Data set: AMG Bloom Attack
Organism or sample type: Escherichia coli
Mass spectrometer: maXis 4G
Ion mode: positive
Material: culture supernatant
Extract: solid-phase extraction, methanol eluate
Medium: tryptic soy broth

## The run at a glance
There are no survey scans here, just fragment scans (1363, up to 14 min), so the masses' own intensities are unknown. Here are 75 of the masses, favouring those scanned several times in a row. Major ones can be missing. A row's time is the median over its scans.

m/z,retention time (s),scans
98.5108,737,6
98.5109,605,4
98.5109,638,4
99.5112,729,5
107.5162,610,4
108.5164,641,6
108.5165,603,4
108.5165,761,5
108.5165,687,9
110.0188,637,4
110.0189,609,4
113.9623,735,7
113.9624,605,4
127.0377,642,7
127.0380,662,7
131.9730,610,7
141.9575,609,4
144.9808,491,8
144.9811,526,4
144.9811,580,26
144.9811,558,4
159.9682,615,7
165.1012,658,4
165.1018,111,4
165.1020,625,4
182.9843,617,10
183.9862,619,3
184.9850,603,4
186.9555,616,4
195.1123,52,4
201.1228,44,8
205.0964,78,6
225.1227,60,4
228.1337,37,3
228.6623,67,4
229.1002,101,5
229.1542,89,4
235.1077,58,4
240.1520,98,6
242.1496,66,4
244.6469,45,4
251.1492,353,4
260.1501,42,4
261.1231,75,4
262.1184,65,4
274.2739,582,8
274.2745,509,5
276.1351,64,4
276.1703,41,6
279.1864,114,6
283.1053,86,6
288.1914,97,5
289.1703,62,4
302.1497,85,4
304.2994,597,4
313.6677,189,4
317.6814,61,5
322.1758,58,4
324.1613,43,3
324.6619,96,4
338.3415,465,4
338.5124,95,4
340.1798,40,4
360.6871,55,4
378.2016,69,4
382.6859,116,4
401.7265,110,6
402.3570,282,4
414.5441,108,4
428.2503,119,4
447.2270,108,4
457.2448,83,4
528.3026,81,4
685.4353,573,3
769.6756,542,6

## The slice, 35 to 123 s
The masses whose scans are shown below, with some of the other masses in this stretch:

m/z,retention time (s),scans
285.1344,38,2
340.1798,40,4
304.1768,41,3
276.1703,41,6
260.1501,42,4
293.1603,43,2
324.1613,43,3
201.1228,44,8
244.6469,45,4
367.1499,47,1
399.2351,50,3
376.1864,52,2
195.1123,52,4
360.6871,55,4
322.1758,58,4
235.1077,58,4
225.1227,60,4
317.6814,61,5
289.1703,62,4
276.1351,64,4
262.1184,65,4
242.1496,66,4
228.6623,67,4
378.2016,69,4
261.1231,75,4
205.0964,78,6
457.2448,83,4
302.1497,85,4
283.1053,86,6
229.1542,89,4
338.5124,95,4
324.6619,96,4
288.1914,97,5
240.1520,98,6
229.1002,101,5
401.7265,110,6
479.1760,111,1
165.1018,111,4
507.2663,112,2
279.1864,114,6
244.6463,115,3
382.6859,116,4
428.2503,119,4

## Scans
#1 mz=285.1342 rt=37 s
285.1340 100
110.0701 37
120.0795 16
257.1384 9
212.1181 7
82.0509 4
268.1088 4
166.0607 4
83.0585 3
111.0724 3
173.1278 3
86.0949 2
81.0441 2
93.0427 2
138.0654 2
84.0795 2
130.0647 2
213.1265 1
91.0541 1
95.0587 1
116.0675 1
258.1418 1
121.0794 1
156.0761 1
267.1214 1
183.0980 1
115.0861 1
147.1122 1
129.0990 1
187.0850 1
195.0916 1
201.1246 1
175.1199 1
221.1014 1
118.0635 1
[M+H]+ of C15H16N4O2; a weak lead is CYCLO(-HIS-PHE), O=C1NC(Cc2cnc[nH]2)C(=O)NC1Cc1ccccc1 or something close to it. Confidence 0.69. Class: Carboxylic acids and derivatives.
Annotated peaks: 81.0441: C4H5N2+; 83.0585: C4H7N2+; 84.0795: C5H10N+; 86.0949: C5H12N+; 110.0701: C5H8N3+; 120.0795: C8H10N+; 130.0647: C9H8N+; 138.0654: C6H8N3O+; 166.0607: C7H8N3O2+; 212.1181: C13H14N3+ loss of C2H3NO2; 257.1384: C14H17N4O+ loss of CO; 268.1088: C15H14N3O2+ loss of NH3; 285.1340: precursor

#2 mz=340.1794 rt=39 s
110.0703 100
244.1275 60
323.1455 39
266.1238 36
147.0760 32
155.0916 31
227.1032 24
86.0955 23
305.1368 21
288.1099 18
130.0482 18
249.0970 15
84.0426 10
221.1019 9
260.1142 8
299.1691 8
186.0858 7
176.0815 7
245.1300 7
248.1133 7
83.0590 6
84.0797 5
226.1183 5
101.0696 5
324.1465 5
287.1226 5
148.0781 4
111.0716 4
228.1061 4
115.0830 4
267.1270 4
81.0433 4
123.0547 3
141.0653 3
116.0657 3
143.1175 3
Fragments with one fitting formula: 86.0955 C5H12N+, 84.0797 C5H10N+. Commonly read as 86.0955 (leucine or isoleucine immonium), though other structures fit. No confident formula. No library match.

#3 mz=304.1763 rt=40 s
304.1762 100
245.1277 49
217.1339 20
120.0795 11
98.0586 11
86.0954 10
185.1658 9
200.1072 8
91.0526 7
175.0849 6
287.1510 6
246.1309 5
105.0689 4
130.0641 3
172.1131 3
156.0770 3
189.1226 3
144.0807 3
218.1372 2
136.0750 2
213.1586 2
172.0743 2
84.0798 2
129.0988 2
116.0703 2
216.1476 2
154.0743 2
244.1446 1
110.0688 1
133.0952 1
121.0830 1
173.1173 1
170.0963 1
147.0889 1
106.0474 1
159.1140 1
[M+H]+ of C15H21N5O2; probably N=C(N)NCCCC1NC(=O)C(Cc2ccccc2)NC1=O or a near isomer. Confidence 0.73.
Annotated peaks: 84.0798: C5H10N+; 86.0954: C5H12N+; 91.0526: C7H7+; 105.0689: C8H9+; 120.0795: C8H10N+; 130.0641: C9H8N+; 136.0750: C8H10NO+; 144.0807: C10H10N+; 156.0770: C6H10N3O2+; 172.0743: C11H10NO+; 172.1131: C12H14N+; 200.1072: C13H14NO+; 217.1339: C13H17N2O+ loss of C2H5N3O; 245.1277: C14H17N2O2+ loss of CH5N3; 287.1510: C15H19N4O2+ loss of NH3; 304.1762: precursor

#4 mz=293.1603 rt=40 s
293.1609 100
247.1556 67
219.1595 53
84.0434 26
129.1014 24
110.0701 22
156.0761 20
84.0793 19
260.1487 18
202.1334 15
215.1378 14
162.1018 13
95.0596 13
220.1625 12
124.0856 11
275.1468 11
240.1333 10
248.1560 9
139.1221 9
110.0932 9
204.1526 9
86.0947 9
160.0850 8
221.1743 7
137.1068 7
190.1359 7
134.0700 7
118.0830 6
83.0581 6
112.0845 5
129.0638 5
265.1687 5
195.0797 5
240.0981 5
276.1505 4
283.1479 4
Ion formula probably C14H21N4O3+. Confidence 0.82.
Annotated peaks: 84.0434: C4H6NO+; 84.0793: C5H10N+; 86.0947: C5H12N+; 95.0596: C5H7N2+; 110.0701: C5H8N3+; 124.0856: C6H10N3+; 129.1014: C6H13N2O+; 134.0700: C7H8N3+; 137.1068: C8H13N2+; 139.1221: C8H15N2+; 156.0761: C6H10N3O2+; 160.0850: C9H10N3+; 162.1018: C9H12N3+; 202.1334: C12H16N3+ loss of C2H5NO3; 215.1378: C10H19N2O3+ loss of C4H2N2; 219.1595: C12H19N4+ loss of C2H2O3; 221.1743: C12H21N4+ loss of C2O3; 240.1333: C11H18N3O3+ loss of C3H3N; 247.1556: C13H19N4O+ loss of CH2O2; 275.1468: C14H19N4O2+ loss of H2O; 293.1609: precursor

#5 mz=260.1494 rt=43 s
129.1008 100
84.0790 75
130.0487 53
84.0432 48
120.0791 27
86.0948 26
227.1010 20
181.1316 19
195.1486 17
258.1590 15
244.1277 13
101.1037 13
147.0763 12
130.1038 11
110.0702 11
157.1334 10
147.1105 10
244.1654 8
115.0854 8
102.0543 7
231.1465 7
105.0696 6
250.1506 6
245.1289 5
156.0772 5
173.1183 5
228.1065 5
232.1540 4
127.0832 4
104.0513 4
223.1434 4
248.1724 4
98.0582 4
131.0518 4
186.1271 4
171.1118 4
Ion formula probably C12H22NO5+. This spectrum alone may not be enough to confirm it. Confidence 0.64.
Annotated peaks: 84.0432: C4H6NO+; 84.0790: C5H10N+; 86.0948: C5H12N+; 102.0543: C4H8NO2+; 105.0696: C8H9+; 120.0791: C8H10N+; 130.0487: C5H8NO3+; 173.1183: C9H17O3+ loss of C3H5NO2; 232.1540: C11H22NO4+ loss of CO

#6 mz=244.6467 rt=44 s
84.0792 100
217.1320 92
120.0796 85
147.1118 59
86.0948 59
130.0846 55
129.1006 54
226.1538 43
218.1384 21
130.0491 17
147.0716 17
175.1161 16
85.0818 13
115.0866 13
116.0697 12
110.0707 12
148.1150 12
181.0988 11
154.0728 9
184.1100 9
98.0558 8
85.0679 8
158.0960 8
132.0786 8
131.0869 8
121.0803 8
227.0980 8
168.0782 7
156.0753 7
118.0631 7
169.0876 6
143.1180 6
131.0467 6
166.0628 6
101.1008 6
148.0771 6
No confident formula. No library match.

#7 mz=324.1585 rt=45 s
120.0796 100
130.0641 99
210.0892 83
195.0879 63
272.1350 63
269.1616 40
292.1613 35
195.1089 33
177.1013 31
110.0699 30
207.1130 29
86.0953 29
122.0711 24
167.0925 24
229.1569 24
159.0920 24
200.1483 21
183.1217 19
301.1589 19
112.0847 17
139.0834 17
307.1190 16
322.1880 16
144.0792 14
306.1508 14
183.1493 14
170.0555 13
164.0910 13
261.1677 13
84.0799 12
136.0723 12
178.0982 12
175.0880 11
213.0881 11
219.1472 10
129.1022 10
Mass differences fit C6H10O4 to 178.0982. Fragments with one fitting formula: 86.0953 C5H12N+, 84.0799 C5H10N+. Commonly read as 86.0953 (leucine or isoleucine immonium), though other structures fit. No confident formula. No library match.

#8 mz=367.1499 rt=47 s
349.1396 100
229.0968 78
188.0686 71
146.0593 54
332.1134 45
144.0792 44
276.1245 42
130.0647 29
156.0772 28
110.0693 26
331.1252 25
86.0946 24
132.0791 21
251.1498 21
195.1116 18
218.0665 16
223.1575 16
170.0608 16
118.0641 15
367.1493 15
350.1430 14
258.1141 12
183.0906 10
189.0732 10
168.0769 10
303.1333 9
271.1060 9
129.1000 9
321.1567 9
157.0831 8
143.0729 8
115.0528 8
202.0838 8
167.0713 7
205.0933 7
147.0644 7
[M+H]+ of C17H22N2O7; probably 1-beta-D-Glucopyranosyl-L-tryptophan, NC(Cc1cn(C2OC(CO)C(O)C(O)C2O)c2ccccc12)C(=O)O or a near isomer. Confidence 0.83.
Annotated peaks: 86.0946: C5H12N+; 115.0528: C9H7+; 118.0641: C8H8N+; 130.0647: C9H8N+; 132.0791: C9H10N+; 144.0792: C10H10N+; 146.0593: C9H8NO+; 167.0713: C9H11O3+; 170.0608: C11H8NO+; 183.0906: C12H11N2+; 188.0686: C11H10NO2+; 195.1116: C10H15N2O2+; 218.0665: C8H12NO6+; 229.0968: C13H13N2O2+; 258.1141: C15H16NO3+; 271.1060: C15H15N2O3+; 276.1245: C15H18NO4+ loss of C2H5NO3; 303.1333: C16H19N2O4+ loss of CH2O2 + H2O; 331.1252: C17H19N2O5+ loss of 2 H2O; 332.1134: C17H18NO6+ loss of H2O + NH3; 349.1396: C17H21N2O6+ loss of H2O; 367.1493: precursor

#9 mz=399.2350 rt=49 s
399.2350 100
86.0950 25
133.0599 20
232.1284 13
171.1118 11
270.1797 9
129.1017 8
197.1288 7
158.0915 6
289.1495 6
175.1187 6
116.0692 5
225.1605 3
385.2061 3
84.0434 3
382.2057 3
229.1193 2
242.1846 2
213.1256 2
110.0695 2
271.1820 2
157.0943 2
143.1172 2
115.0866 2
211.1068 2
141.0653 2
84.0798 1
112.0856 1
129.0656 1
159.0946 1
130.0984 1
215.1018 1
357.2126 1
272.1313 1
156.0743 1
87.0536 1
Ion formula probably C17H31N6O5+. Confidence 0.62.
Annotated peaks: 84.0434: C4H6NO+; 84.0798: C5H10N+; 86.0950: C5H12N+; 110.0695: C5H8N3+; 112.0856: C5H10N3+; 115.0866: C5H11N2O+; 129.0656: C5H9N2O2+; 129.1017: C6H13N2O+; 133.0599: C4H9N2O3+; 141.0653: C6H9N2O2+; 143.1172: C7H15N2O+; 158.0915: C6H12N3O2+; 171.1118: C8H15N2O2+; 175.1187: C6H15N4O2+; 197.1288: C10H17N2O2+; 211.1068: C10H15N2O3+; 225.1605: C12H21N2O2+; 229.1193: C10H17N2O4+; 232.1284: C9H18N3O4+; 242.1846: C12H24N3O2+; 270.1797: C13H24N3O3+; 289.1495: C11H21N4O5+; 357.2126: C16H29N4O5+ loss of CH2N2; 382.2057: C17H28N5O5+ loss of NH3; 399.2350: precursor

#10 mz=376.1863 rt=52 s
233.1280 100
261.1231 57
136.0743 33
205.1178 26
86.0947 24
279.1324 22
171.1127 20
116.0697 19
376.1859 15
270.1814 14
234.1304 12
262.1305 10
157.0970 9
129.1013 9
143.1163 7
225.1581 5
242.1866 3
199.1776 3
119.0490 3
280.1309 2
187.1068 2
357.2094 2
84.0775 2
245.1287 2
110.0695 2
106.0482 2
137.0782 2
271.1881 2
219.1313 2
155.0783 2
[M+H]+ of C19H25N3O5; a weak lead is Pro-Tyr-Pro, O=C(NC(Cc1ccc(O)cc1)C(=O)N1CCCC1C(=O)O)C1CCCN1 or something close to it. Confidence 0.51.
Annotated peaks: 86.0947: C5H12N+; 116.0697: C5H10NO2+; 129.1013: C6H13N2O+; 136.0743: C8H10NO+; 143.1163: C7H15N2O+; 157.0970: C7H13N2O2+; 171.1127: C8H15N2O2+; 205.1178: C8H17N2O4+; 225.1581: C12H21N2O2+; 233.1280: C13H17N2O2+; 261.1231: C14H17N2O3+; 279.1324: C14H19N2O4+ loss of C5H7NO; 376.1859: precursor
Chance of each structure for C19H25N3O5 [M+H]+: 0.17 Pro-Tyr-Pro, O=C(NC(Cc1ccc(O)cc1)C(=O)N1CCCC1C(=O)O)C1CCCN1; 0.83 not listed

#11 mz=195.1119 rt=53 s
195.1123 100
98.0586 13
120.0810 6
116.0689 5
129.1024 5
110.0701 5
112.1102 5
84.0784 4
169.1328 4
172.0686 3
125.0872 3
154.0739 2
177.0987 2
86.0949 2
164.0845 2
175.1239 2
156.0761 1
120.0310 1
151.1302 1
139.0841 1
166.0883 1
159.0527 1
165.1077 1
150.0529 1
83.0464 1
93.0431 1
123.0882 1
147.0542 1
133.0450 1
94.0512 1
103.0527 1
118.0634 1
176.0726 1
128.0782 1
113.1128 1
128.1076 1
Composition C10H15N2O2+; not identified further. A better scan would help confirm this. Confidence 0.97.
Annotated peaks: 86.0949: C5H12N+; 93.0431: C5H5N2+; 98.0586: C5H8NO+ loss of C5H7NO; 103.0527: C8H7+ loss of C2H8N2O2; 112.1102: C7H14N+ loss of C3HNO2; 116.0689: C5H10NO2+ loss of C5H5N; 118.0634: C8H8N+ loss of C2H7NO2; 120.0810: C8H10N+ loss of C2H5NO2; 128.1076: C7H14NO+ loss of C3HNO; 129.1024: C6H13N2O+ loss of C4H2O; 147.0542: C8H7N2O+; 195.1123: precursor

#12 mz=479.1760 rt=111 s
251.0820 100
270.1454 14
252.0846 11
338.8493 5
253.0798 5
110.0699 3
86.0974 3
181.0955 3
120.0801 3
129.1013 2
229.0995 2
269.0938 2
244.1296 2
[2M+Na]+ of C10H16N2O2S; a weak lead is cyclo(methionylpropyl), CSCCC1NC(=O)C2CCCN2C1=O or something close to it. This ion alone may not settle the call. Confidence 0.53.

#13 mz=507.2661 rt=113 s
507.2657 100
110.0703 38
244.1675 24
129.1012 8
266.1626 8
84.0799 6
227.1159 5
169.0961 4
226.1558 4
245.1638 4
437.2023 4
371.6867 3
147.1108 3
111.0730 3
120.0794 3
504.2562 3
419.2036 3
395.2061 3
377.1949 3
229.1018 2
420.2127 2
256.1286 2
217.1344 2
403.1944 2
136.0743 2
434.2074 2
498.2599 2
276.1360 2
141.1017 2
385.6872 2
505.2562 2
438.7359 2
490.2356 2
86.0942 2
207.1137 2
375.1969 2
Fragments with one fitting formula: 147.1108 C6H15N2O2+, 84.0799 C5H10N+. Commonly read as 84.0799 (lysine or pipecolate immonium), though other structures fit. Ranked ion formulas (unconfirmed): C21H39N4O10+ 0.19. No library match.

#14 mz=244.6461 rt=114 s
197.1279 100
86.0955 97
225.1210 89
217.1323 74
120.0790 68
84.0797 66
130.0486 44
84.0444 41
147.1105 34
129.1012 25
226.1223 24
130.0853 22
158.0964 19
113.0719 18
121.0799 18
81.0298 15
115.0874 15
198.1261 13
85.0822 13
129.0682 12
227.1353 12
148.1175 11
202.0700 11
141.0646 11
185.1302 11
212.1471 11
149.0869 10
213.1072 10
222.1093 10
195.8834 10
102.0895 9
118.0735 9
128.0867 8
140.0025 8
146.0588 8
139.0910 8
No confident formula. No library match.

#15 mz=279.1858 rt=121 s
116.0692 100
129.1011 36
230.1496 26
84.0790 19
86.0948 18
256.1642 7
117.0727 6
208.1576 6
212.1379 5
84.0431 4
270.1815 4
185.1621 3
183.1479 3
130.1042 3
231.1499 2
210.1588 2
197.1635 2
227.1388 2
Fragments with one fitting formula: 116.0692 C5H10NO2+, 86.0948 C5H12N+, 84.0790 C5H10N+. Commonly read as 86.0948 (leucine or isoleucine immonium), 84.0790 (lysine or pipecolate immonium), though other structures fit. No confident formula. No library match.

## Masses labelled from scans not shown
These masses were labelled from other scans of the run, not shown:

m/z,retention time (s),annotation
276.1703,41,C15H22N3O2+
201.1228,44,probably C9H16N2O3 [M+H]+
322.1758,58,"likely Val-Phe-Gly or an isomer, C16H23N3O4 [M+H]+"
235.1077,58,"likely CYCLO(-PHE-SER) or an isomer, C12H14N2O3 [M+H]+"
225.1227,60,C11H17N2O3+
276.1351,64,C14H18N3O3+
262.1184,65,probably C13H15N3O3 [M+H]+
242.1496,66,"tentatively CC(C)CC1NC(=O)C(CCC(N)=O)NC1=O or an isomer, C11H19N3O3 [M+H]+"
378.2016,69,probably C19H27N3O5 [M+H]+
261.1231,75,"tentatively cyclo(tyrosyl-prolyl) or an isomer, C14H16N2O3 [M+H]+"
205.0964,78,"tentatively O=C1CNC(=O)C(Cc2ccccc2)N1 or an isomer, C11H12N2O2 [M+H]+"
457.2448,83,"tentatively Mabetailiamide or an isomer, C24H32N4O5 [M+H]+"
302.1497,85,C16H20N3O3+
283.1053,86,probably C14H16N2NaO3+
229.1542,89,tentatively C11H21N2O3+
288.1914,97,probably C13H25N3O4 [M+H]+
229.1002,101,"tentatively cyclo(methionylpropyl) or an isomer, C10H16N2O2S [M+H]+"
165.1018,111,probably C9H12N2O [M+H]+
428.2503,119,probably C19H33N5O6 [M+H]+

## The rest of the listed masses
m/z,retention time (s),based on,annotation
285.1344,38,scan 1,"tentatively CYCLO(-HIS-PHE) or an isomer, C15H16N4O2 [M+H]+"
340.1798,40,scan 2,unassigned
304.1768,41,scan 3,"likely N=C(N)NCCCC1NC(=O)C(Cc2ccccc2)NC1=O or an isomer, C15H21N5O2 [M+H]+"
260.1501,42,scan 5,tentatively C12H22NO5+
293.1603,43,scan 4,tentatively C14H21N4O3+
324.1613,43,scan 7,unassigned
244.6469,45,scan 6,unassigned
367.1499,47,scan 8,"likely 1-beta-D-Glucopyranosyl-L-tryptophan or an isomer, C17H22N2O7 [M+H]+"
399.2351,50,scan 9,tentatively C17H31N6O5+
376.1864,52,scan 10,"tentatively Pro-Tyr-Pro or an isomer, C19H25N3O5 [M+H]+"
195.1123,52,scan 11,probably C10H15N2O2+
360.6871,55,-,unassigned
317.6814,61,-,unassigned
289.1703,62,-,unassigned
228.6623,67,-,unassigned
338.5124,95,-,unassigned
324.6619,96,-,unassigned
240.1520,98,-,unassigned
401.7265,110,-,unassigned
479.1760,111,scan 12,"tentatively cyclo(methionylpropyl) or an isomer, C10H16N2O2S [2M+Na]+"
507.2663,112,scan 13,unassigned
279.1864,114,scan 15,unassigned
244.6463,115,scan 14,unassigned
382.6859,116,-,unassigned